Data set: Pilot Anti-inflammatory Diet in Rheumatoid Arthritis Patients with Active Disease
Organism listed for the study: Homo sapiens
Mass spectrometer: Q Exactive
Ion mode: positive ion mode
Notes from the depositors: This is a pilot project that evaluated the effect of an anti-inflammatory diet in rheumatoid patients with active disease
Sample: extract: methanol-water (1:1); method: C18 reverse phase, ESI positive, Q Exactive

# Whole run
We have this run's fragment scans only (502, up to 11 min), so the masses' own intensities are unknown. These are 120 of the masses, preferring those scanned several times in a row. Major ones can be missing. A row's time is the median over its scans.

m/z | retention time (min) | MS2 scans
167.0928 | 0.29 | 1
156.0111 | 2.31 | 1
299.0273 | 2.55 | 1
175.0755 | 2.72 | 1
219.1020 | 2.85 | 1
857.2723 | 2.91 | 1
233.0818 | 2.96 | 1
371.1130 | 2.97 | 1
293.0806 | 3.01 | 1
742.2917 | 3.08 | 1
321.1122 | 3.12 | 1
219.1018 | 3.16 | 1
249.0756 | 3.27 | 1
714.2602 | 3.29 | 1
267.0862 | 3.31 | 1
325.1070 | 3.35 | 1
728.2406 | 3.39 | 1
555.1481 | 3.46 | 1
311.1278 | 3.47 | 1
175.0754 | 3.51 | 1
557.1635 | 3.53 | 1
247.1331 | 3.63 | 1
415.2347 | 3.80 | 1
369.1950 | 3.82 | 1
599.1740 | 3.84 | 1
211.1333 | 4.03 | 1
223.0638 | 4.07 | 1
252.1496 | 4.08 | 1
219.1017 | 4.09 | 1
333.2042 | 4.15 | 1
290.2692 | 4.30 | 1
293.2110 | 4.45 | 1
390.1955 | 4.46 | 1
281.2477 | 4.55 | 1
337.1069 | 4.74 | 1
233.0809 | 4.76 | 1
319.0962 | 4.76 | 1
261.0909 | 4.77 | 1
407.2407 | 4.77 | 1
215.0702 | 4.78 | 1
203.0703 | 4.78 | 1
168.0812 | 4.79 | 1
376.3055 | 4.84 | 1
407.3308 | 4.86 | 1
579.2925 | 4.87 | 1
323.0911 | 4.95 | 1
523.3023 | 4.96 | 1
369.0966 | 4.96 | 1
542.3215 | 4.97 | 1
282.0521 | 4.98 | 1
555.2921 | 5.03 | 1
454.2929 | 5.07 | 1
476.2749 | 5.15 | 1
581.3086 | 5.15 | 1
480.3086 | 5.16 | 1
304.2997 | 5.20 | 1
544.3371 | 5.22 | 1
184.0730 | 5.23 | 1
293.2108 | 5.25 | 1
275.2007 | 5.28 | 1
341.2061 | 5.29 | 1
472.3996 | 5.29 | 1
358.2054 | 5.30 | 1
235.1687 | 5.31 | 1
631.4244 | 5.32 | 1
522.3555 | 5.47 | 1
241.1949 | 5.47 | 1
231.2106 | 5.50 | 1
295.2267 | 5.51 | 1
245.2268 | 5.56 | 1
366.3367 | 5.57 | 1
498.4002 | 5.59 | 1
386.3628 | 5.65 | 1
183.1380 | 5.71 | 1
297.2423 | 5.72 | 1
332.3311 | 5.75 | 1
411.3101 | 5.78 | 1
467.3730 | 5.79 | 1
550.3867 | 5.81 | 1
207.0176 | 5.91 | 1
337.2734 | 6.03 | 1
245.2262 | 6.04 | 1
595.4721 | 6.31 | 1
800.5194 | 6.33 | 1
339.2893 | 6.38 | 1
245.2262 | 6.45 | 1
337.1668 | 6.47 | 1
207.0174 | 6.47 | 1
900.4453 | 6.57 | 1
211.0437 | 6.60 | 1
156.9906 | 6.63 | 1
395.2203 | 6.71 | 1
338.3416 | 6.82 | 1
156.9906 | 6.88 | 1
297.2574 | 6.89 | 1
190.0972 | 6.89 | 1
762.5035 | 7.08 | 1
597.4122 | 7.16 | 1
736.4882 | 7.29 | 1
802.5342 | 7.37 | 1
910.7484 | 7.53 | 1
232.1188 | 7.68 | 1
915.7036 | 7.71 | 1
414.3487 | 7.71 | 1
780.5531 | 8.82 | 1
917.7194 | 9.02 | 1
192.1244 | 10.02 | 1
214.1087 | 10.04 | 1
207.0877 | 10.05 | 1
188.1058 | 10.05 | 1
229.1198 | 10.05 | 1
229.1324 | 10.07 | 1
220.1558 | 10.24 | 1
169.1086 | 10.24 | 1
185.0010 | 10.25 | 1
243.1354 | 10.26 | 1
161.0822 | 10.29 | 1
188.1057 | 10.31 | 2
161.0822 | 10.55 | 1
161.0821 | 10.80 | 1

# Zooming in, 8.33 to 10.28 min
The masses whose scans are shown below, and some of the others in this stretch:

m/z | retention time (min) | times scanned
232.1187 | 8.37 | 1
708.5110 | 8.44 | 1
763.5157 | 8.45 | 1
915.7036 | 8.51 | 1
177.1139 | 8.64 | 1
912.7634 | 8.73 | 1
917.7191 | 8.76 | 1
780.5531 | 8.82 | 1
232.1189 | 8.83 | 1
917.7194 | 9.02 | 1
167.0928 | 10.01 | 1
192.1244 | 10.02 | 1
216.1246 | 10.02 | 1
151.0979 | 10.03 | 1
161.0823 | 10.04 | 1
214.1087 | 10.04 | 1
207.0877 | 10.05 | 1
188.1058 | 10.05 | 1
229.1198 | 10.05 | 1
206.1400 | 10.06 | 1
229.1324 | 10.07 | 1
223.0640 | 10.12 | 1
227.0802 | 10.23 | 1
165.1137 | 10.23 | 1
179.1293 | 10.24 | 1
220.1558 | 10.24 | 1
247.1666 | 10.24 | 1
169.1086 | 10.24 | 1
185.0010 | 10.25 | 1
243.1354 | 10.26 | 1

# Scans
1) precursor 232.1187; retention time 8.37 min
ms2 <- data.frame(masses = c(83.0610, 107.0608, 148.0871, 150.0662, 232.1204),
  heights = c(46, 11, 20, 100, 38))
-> Low-mass fragments fit 148.0871 C8H10N3+, 107.0608 C6H7N2+, 83.0610 C4H7N2+. Ranked ion formulas (unconfirmed): C11H14N5O+, score 0.16.

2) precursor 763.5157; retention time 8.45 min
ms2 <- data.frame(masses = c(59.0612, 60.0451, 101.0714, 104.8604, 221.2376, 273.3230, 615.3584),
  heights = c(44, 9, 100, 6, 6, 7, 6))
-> Low-mass fragments fit 101.0714 C4H9N2O+, 60.0451 C2H6NO+, 59.0612 C2H7N2+.

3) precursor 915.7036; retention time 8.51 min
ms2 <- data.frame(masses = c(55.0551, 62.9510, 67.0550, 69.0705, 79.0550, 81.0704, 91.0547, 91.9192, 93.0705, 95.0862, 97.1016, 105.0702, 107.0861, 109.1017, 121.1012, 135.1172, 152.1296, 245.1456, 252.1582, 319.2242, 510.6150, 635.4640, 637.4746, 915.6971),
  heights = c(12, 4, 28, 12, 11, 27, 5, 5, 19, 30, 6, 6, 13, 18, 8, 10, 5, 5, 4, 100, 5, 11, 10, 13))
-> C57H96NaO7+; most likely C57H96O7 as [M+Na]+. No structure assigned. Confidence 0.75.
Peaks:
- 915.6971 = C57H96NaO7+ (precursor)
- 635.4640 = C39H64NaO5+
- 319.2242 = C18H32NaO3+
- 135.1172 = C10H15+
- 121.1012 = C9H13+
- 109.1017 = C8H13+
- 107.0861 = C8H11+
- 105.0702 = C8H9+
- 97.1016 = C7H13+
- 95.0862 = C7H11+
- 93.0705 = C7H9+
- 91.0547 = C7H7+
- 81.0704 = C6H9+
- 79.0550 = C6H7+
- 69.0705 = C5H9+
- 67.0550 = C5H7+
- 55.0551 = C4H7+

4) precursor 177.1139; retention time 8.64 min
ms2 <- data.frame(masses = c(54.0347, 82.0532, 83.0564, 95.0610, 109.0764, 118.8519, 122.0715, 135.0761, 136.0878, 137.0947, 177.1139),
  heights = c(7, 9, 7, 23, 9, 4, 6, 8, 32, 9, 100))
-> The ion is C9H13N4+. Confidence 0.98.
Peaks:
- 177.1139 = C9H13N4+ (precursor)
- 137.0947 = C7H11N3+•
- 136.0878 = C7H10N3+ (loss of C2H3N)
- 122.0715 = C6H8N3+ (loss of C3H5N)
- 109.0764 = C6H9N2+ (loss of C3H4N2)
- 95.0610 = C5H7N2+ (loss of C4H6N2)
- 54.0347 = C3H4N+ (loss of C6H9N3)

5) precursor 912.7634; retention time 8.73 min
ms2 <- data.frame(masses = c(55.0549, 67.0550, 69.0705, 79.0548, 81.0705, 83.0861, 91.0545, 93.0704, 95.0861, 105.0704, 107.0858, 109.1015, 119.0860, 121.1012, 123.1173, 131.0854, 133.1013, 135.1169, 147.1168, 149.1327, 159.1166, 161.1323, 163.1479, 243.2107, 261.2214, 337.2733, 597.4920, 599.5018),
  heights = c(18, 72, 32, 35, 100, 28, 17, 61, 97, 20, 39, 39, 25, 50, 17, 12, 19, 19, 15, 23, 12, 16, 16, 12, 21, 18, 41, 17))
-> Low-mass fragments fit 163.1479 C12H19+, 161.1323 C12H17+, 159.1166 C12H15+, 149.1327 C11H17+, 147.1168 C11H15+, 135.1169 C10H15+, 133.1013 C10H13+, 131.0854 C10H11+, 123.1173 C9H15+, 121.1012 C9H13+, 119.0860 C9H11+, 109.1015 C8H13+, 107.0858 C8H11+, 105.0704 C8H9+, 95.0861 C7H11+, 93.0704 C7H9+, 91.0545 C7H7+, 83.0861 C6H11+, 81.0705 C6H9+, 79.0548 C6H7+, 69.0705 C5H9+, 67.0550 C5H7+, 55.0549 C4H7+.

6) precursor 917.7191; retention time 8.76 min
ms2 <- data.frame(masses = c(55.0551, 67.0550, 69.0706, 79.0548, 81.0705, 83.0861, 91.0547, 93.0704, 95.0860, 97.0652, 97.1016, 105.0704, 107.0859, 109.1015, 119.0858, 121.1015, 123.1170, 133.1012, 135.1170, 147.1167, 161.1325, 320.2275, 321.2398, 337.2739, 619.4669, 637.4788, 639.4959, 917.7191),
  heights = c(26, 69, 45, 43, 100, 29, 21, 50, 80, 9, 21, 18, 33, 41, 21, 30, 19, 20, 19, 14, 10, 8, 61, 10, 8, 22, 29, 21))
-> Best ion formula, uncertain: C57H98NaO7+.
Peaks:
- 917.7191 = C57H98NaO7+ (precursor)
- 639.4959 = C39H68NaO5+
- 337.2739 = C21H37O3+
- 321.2398 = C18H34NaO3+
- 161.1325 = C12H17+
- 147.1167 = C11H15+
- 135.1170 = C10H15+
- 133.1012 = C10H13+
- 123.1170 = C9H15+
- 121.1015 = C9H13+
- 119.0858 = C9H11+
- 109.1015 = C8H13+
- 107.0859 = C8H11+
- 105.0704 = C8H9+
- 97.1016 = C7H13+
- 97.0652 = C6H9O+
- 95.0860 = C7H11+
- 93.0704 = C7H9+
- 91.0547 = C7H7+
- 83.0861 = C6H11+
- 81.0705 = C6H9+
- 79.0548 = C6H7+
- 69.0706 = C5H9+
- 67.0550 = C5H7+
- 55.0551 = C4H7+

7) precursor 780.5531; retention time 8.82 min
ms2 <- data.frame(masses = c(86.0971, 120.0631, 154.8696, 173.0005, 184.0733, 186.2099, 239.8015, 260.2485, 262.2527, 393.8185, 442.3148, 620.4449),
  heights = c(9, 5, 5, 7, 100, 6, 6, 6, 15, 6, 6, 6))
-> phosphatidylcholine; PC 36:5; C44H78NO8P; [M+H]+. Sum composition; the individual chains are not resolved.
Peaks:
- 620.4449 = C36H63NO5P+ (loss of C8H16O3)
- 262.2527 = C18H32N+
- 184.0733 = C5H15NO4P+
- 173.0005 = C6H6O4P+
- 86.0971 = C5H12N+

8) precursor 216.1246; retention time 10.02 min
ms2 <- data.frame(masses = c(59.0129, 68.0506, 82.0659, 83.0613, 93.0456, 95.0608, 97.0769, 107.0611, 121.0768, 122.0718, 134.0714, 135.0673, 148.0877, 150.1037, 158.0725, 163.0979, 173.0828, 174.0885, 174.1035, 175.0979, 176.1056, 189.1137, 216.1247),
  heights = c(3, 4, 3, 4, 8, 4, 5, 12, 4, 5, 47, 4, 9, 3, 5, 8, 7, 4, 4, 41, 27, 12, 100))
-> The ion is C11H14N5+. Confidence 1.00.
Peaks:
- 216.1247 = C11H14N5+ (precursor)
- 189.1137 = C10H13N4+ (loss of HCN)
- 176.1056 = C9H12N4+•
- 175.0979 = C9H11N4+ (loss of C2H3N)
- 174.1035 = C10H12N3+ (loss of CH2N2)
- 173.0828 = C9H9N4+ (loss of C2H5N)
- 163.0979 = C8H11N4+ (loss of C3H3N)
- 158.0725 = C9H8N3+ (loss of C2H6N2)
- 150.1037 = C8H12N3+ (loss of C3H2N2)
- 148.0877 = C8H10N3+ (loss of C3H4N2)
- 135.0673 = C6H7N4+ (loss of C5H7N)
- 134.0714 = C7H8N3+ (loss of C4H6N2)
- 122.0718 = C6H8N3+ (loss of C5H6N2)
- 121.0768 = C7H9N2+ (loss of C4H5N3)
- 107.0611 = C6H7N2+ (loss of C5H7N3)
- 97.0769 = C5H9N2+ (loss of C6H5N3)
- 95.0608 = C5H7N2+ (loss of C6H7N3)
- 93.0456 = C5H5N2+ (loss of C6H9N3)
- 83.0613 = C4H7N2+ (loss of C7H7N3)
- 82.0659 = C5H8N+ (loss of C6H6N4)
- 68.0506 = C4H6N+ (loss of C7H8N4)

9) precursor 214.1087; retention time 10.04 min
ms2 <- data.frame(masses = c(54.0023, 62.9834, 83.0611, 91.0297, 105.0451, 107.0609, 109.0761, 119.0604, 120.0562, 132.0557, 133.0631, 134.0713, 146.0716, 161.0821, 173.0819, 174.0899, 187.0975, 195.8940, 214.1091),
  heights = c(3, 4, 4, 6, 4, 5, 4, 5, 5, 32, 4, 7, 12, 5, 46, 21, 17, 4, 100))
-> The ion is C11H12N5+. Confidence 1.00.
Peaks:
- 214.1091 = C11H12N5+ (precursor)
- 187.0975 = C10H11N4+ (loss of HCN)
- 174.0899 = C9H10N4+•
- 173.0819 = C9H9N4+ (loss of C2H3N)
- 161.0821 = C8H9N4+ (loss of C3H3N)
- 146.0716 = C8H8N3+ (loss of C3H4N2)
- 134.0713 = C7H8N3+ (loss of C4H4N2)
- 132.0557 = C7H6N3+ (loss of C4H6N2)
- 120.0562 = C6H6N3+ (loss of C5H6N2)
- 119.0604 = C7H7N2+ (loss of C4H5N3)
- 109.0761 = C6H9N2+ (loss of C5H3N3)
- 107.0609 = C6H7N2+ (loss of C5H5N3)
- 105.0451 = C6H5N2+ (loss of C5H7N3)
- 91.0297 = C5H3N2+ (loss of C6H9N3)
- 83.0611 = C4H7N2+ (loss of C7H5N3)

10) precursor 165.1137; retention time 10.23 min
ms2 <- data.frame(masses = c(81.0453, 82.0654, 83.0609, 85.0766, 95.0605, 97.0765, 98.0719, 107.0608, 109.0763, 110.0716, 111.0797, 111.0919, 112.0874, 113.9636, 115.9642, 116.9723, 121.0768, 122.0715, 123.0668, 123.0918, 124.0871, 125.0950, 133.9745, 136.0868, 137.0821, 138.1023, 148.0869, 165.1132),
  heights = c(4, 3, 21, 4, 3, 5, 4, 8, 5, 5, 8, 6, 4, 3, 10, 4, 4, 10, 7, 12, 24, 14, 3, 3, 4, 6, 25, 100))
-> Best ion formula, uncertain: C8H13N4+. Confidence 0.74.
Peaks:
- 165.1132 = C8H13N4+ (precursor)
- 148.0869 = C8H10N3+ (loss of NH3)
- 138.1023 = C7H12N3+ (loss of HCN)
- 137.0821 = C6H9N4+ (loss of C2H4)
- 136.0868 = C7H10N3+ (loss of CH3N)
- 124.0871 = C6H10N3+ (loss of C2H3N)
- 123.0918 = C7H11N2+ (loss of CH2N2)
- 123.0668 = C5H7N4+ (loss of C3H6)
- 122.0715 = C6H8N3+ (loss of C2H5N)
- 121.0768 = C7H9N2+ (loss of CH4N2)
- 112.0874 = C5H10N3+ (loss of C3H3N)
- 111.0919 = C6H11N2+ (loss of C2H2N2)
- 110.0716 = C5H8N3+ (loss of C3H5N)
- 109.0763 = C6H9N2+ (loss of C2H4N2)
- 107.0608 = C6H7N2+ (loss of C2H6N2)
- 98.0719 = C4H8N3+ (loss of C4H5N)
- 97.0765 = C5H9N2+ (loss of C3H4N2)
- 95.0605 = C5H7N2+ (loss of C3H6N2)
- 85.0766 = C4H9N2+ (loss of C4H4N2)
- 83.0609 = C4H7N2+ (loss of C4H6N2)
- 82.0654 = C5H8N+ (loss of C3H5N3)
- 81.0453 = C4H5N2+ (loss of C4H8N2)

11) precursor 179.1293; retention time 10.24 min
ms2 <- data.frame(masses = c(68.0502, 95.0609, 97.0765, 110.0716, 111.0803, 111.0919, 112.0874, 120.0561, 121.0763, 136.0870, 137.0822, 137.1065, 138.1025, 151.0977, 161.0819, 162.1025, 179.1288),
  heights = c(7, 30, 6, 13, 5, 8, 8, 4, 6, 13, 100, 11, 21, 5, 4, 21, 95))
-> The ion is C9H15N4+. Confidence 0.99.
Peaks:
- 179.1288 = C9H15N4+ (precursor)
- 162.1025 = C9H12N3+ (loss of NH3)
- 151.0977 = C7H11N4+ (loss of C2H4)
- 138.1025 = C7H12N3+ (loss of C2H3N)
- 137.0822 = C6H9N4+ (loss of C3H6)
- 136.0870 = C7H10N3+ (loss of C2H5N)
- 121.0763 = C7H9N2+ (loss of C2H6N2)
- 120.0561 = C6H6N3+ (loss of C3H9N)
- 112.0874 = C5H10N3+ (loss of C4H5N)
- 111.0919 = C6H11N2+ (loss of C3H4N2)
- 110.0716 = C5H8N3+ (loss of C4H7N)
- 97.0765 = C5H9N2+ (loss of C4H6N2)
- 95.0609 = C5H7N2+ (loss of C4H8N2)
- 68.0502 = C4H6N+ (loss of C5H9N3)

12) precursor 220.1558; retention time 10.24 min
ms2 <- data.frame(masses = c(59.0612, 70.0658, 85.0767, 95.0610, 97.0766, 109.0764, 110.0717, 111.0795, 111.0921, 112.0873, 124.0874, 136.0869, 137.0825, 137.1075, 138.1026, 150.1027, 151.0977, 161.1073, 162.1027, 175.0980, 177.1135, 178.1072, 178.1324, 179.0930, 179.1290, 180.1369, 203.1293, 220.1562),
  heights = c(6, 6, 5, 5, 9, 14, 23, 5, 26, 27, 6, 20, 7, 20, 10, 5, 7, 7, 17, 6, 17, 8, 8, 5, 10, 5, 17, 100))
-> The ion is C11H18N5+. This ion alone may not settle the call. Confidence 0.97.
Peaks:
- 220.1562 = C11H18N5+ (precursor)
- 203.1293 = C11H15N4+ (loss of NH3)
- 180.1369 = C9H16N4+•
- 179.1290 = C9H15N4+ (loss of C2H3N)
- 175.0980 = C9H11N4+ (loss of C2H7N)
- 162.1027 = C9H12N3+ (loss of C2H6N2)
- 161.1073 = C10H13N2+ (loss of CH5N3)
- 151.0977 = C7H11N4+ (loss of C4H7N)
- 150.1027 = C8H12N3+ (loss of C3H6N2)
- 138.1026 = C7H12N3+ (loss of C4H6N2)
- 137.1075 = C8H13N2+ (loss of C3H5N3)
- 137.0825 = C6H9N4+ (loss of C5H9N)
- 136.0869 = C7H10N3+ (loss of C4H8N2)
- 124.0874 = C6H10N3+ (loss of C5H8N2)
- 112.0873 = C5H10N3+ (loss of C6H8N2)
- 111.0921 = C6H11N2+ (loss of C5H7N3)
- 110.0717 = C5H8N3+ (loss of C6H10N2)
- 109.0764 = C6H9N2+ (loss of C5H9N3)
- 97.0766 = C5H9N2+ (loss of C6H9N3)
- 95.0610 = C5H7N2+ (loss of C6H11N3)
- 85.0767 = C4H9N2+ (loss of C7H9N3)
- 70.0658 = C4H8N+ (loss of C7H10N4)
- 59.0612 = C2H7N2+ (loss of C9H11N3)

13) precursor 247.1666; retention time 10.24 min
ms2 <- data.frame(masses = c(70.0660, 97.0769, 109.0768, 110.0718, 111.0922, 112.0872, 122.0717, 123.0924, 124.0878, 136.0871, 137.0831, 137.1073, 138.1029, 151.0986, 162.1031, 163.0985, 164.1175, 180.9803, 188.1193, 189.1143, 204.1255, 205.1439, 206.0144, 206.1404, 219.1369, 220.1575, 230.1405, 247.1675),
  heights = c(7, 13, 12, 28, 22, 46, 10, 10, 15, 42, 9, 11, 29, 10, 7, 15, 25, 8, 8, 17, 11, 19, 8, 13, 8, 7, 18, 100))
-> The ion is C12H19N6+. This ion alone may not settle the call. Confidence 0.95.
Peaks:
- 247.1675 = C12H19N6+ (precursor)
- 230.1405 = C12H16N5+ (loss of NH3)
- 206.1404 = C10H16N5+ (loss of C2H3N)
- 204.1255 = C10H14N5+ (loss of C2H5N)
- 189.1143 = C10H13N4+ (loss of C2H6N2)
- 188.1193 = C11H14N3+ (loss of CH5N3)
- 163.0985 = C8H11N4+ (loss of C4H8N2)
- 162.1031 = C9H12N3+ (loss of C3H7N3)
- 151.0986 = C7H11N4+ (loss of C5H8N2)
- 138.1029 = C7H12N3+ (loss of C5H7N3)
- 137.1073 = C8H13N2+ (loss of C4H6N4)
- 137.0831 = C6H9N4+ (loss of C6H10N2)
- 136.0871 = C7H10N3+ (loss of C5H9N3)
- 124.0878 = C6H10N3+ (loss of C6H9N3)
- 123.0924 = C7H11N2+ (loss of C5H8N4)
- 122.0717 = C6H8N3+ (loss of C6H11N3)
- 112.0872 = C5H10N3+ (loss of C7H9N3)
- 111.0922 = C6H11N2+ (loss of C6H8N4)
- 110.0718 = C5H8N3+ (loss of C7H11N3)
- 109.0768 = C6H9N2+ (loss of C6H10N4)
- 97.0769 = C5H9N2+ (loss of C7H10N4)
- 70.0660 = C4H8N+ (loss of C8H11N5)

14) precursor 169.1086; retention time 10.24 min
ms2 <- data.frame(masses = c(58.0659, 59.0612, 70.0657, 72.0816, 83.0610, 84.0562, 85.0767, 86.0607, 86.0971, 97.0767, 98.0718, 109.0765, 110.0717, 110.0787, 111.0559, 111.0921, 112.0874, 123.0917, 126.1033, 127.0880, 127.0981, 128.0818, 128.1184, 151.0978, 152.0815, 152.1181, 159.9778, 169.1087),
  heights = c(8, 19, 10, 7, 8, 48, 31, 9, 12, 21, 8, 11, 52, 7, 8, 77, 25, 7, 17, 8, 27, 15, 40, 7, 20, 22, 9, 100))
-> The ion is C7H13N4O+. Confidence 0.98.
Peaks:
- 169.1087 = C7H13N4O+ (precursor)
- 152.0815 = C7H10N3O+ (loss of NH3)
- 151.0978 = C7H11N4+ (loss of H2O)
- 128.0818 = C5H10N3O+ (loss of C2H3N)
- 127.0981 = C5H11N4+ (loss of C2H2O)
- 126.1033 = C6H12N3+ (loss of HNCO)
- 112.0874 = C5H10N3+ (loss of C2H3NO)
- 111.0921 = C6H11N2+ (loss of CH2N2O)
- 111.0559 = C5H7N2O+ (loss of C2H6N2)
- 110.0717 = C5H8N3+ (loss of C2H5NO)
- 109.0765 = C6H9N2+ (loss of CH4N2O)
- 98.0718 = C4H8N3+ (loss of C3H5NO)
- 97.0767 = C5H9N2+ (loss of C2H4N2O)
- 86.0971 = C5H12N+ (loss of C2HN3O)
- 85.0767 = C4H9N2+ (loss of C3H4N2O)
- 84.0562 = C3H6N3+ (loss of C4H7NO)
- 83.0610 = C4H7N2+ (loss of C3H6N2O)
- 72.0816 = C4H10N+ (loss of C3H3N3O)
- 70.0657 = C4H8N+ (loss of C3H5N3O)
- 59.0612 = C2H7N2+ (loss of C5H6N2O)
- 58.0659 = C3H8N+ (loss of C4H5N3O)

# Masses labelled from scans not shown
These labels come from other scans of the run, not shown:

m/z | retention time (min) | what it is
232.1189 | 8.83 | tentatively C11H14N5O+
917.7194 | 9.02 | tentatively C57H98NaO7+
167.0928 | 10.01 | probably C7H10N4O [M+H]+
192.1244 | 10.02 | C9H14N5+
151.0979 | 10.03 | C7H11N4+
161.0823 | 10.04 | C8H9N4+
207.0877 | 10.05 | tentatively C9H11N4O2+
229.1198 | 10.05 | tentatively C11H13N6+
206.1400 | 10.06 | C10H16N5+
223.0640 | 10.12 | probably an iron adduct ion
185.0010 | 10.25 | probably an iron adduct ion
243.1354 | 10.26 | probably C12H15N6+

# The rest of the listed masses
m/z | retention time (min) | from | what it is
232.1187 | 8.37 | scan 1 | unknown
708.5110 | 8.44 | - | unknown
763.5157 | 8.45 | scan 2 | unknown
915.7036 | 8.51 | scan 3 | probably C57H96O7 [M+Na]+
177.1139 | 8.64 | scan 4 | C9H13N4+
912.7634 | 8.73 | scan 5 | unknown
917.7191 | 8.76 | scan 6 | tentatively C57H98NaO7+
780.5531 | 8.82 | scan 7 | PC 36:5, C44H78NO8P [M+H]+
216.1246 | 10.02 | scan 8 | C11H14N5+
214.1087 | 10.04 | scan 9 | C11H12N5+
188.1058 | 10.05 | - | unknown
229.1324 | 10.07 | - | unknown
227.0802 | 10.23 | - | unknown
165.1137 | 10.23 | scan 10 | tentatively C8H13N4+
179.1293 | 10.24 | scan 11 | C9H15N4+
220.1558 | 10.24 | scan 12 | probably C11H18N5+
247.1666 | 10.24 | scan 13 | probably C12H19N6+
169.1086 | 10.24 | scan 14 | C7H13N4O+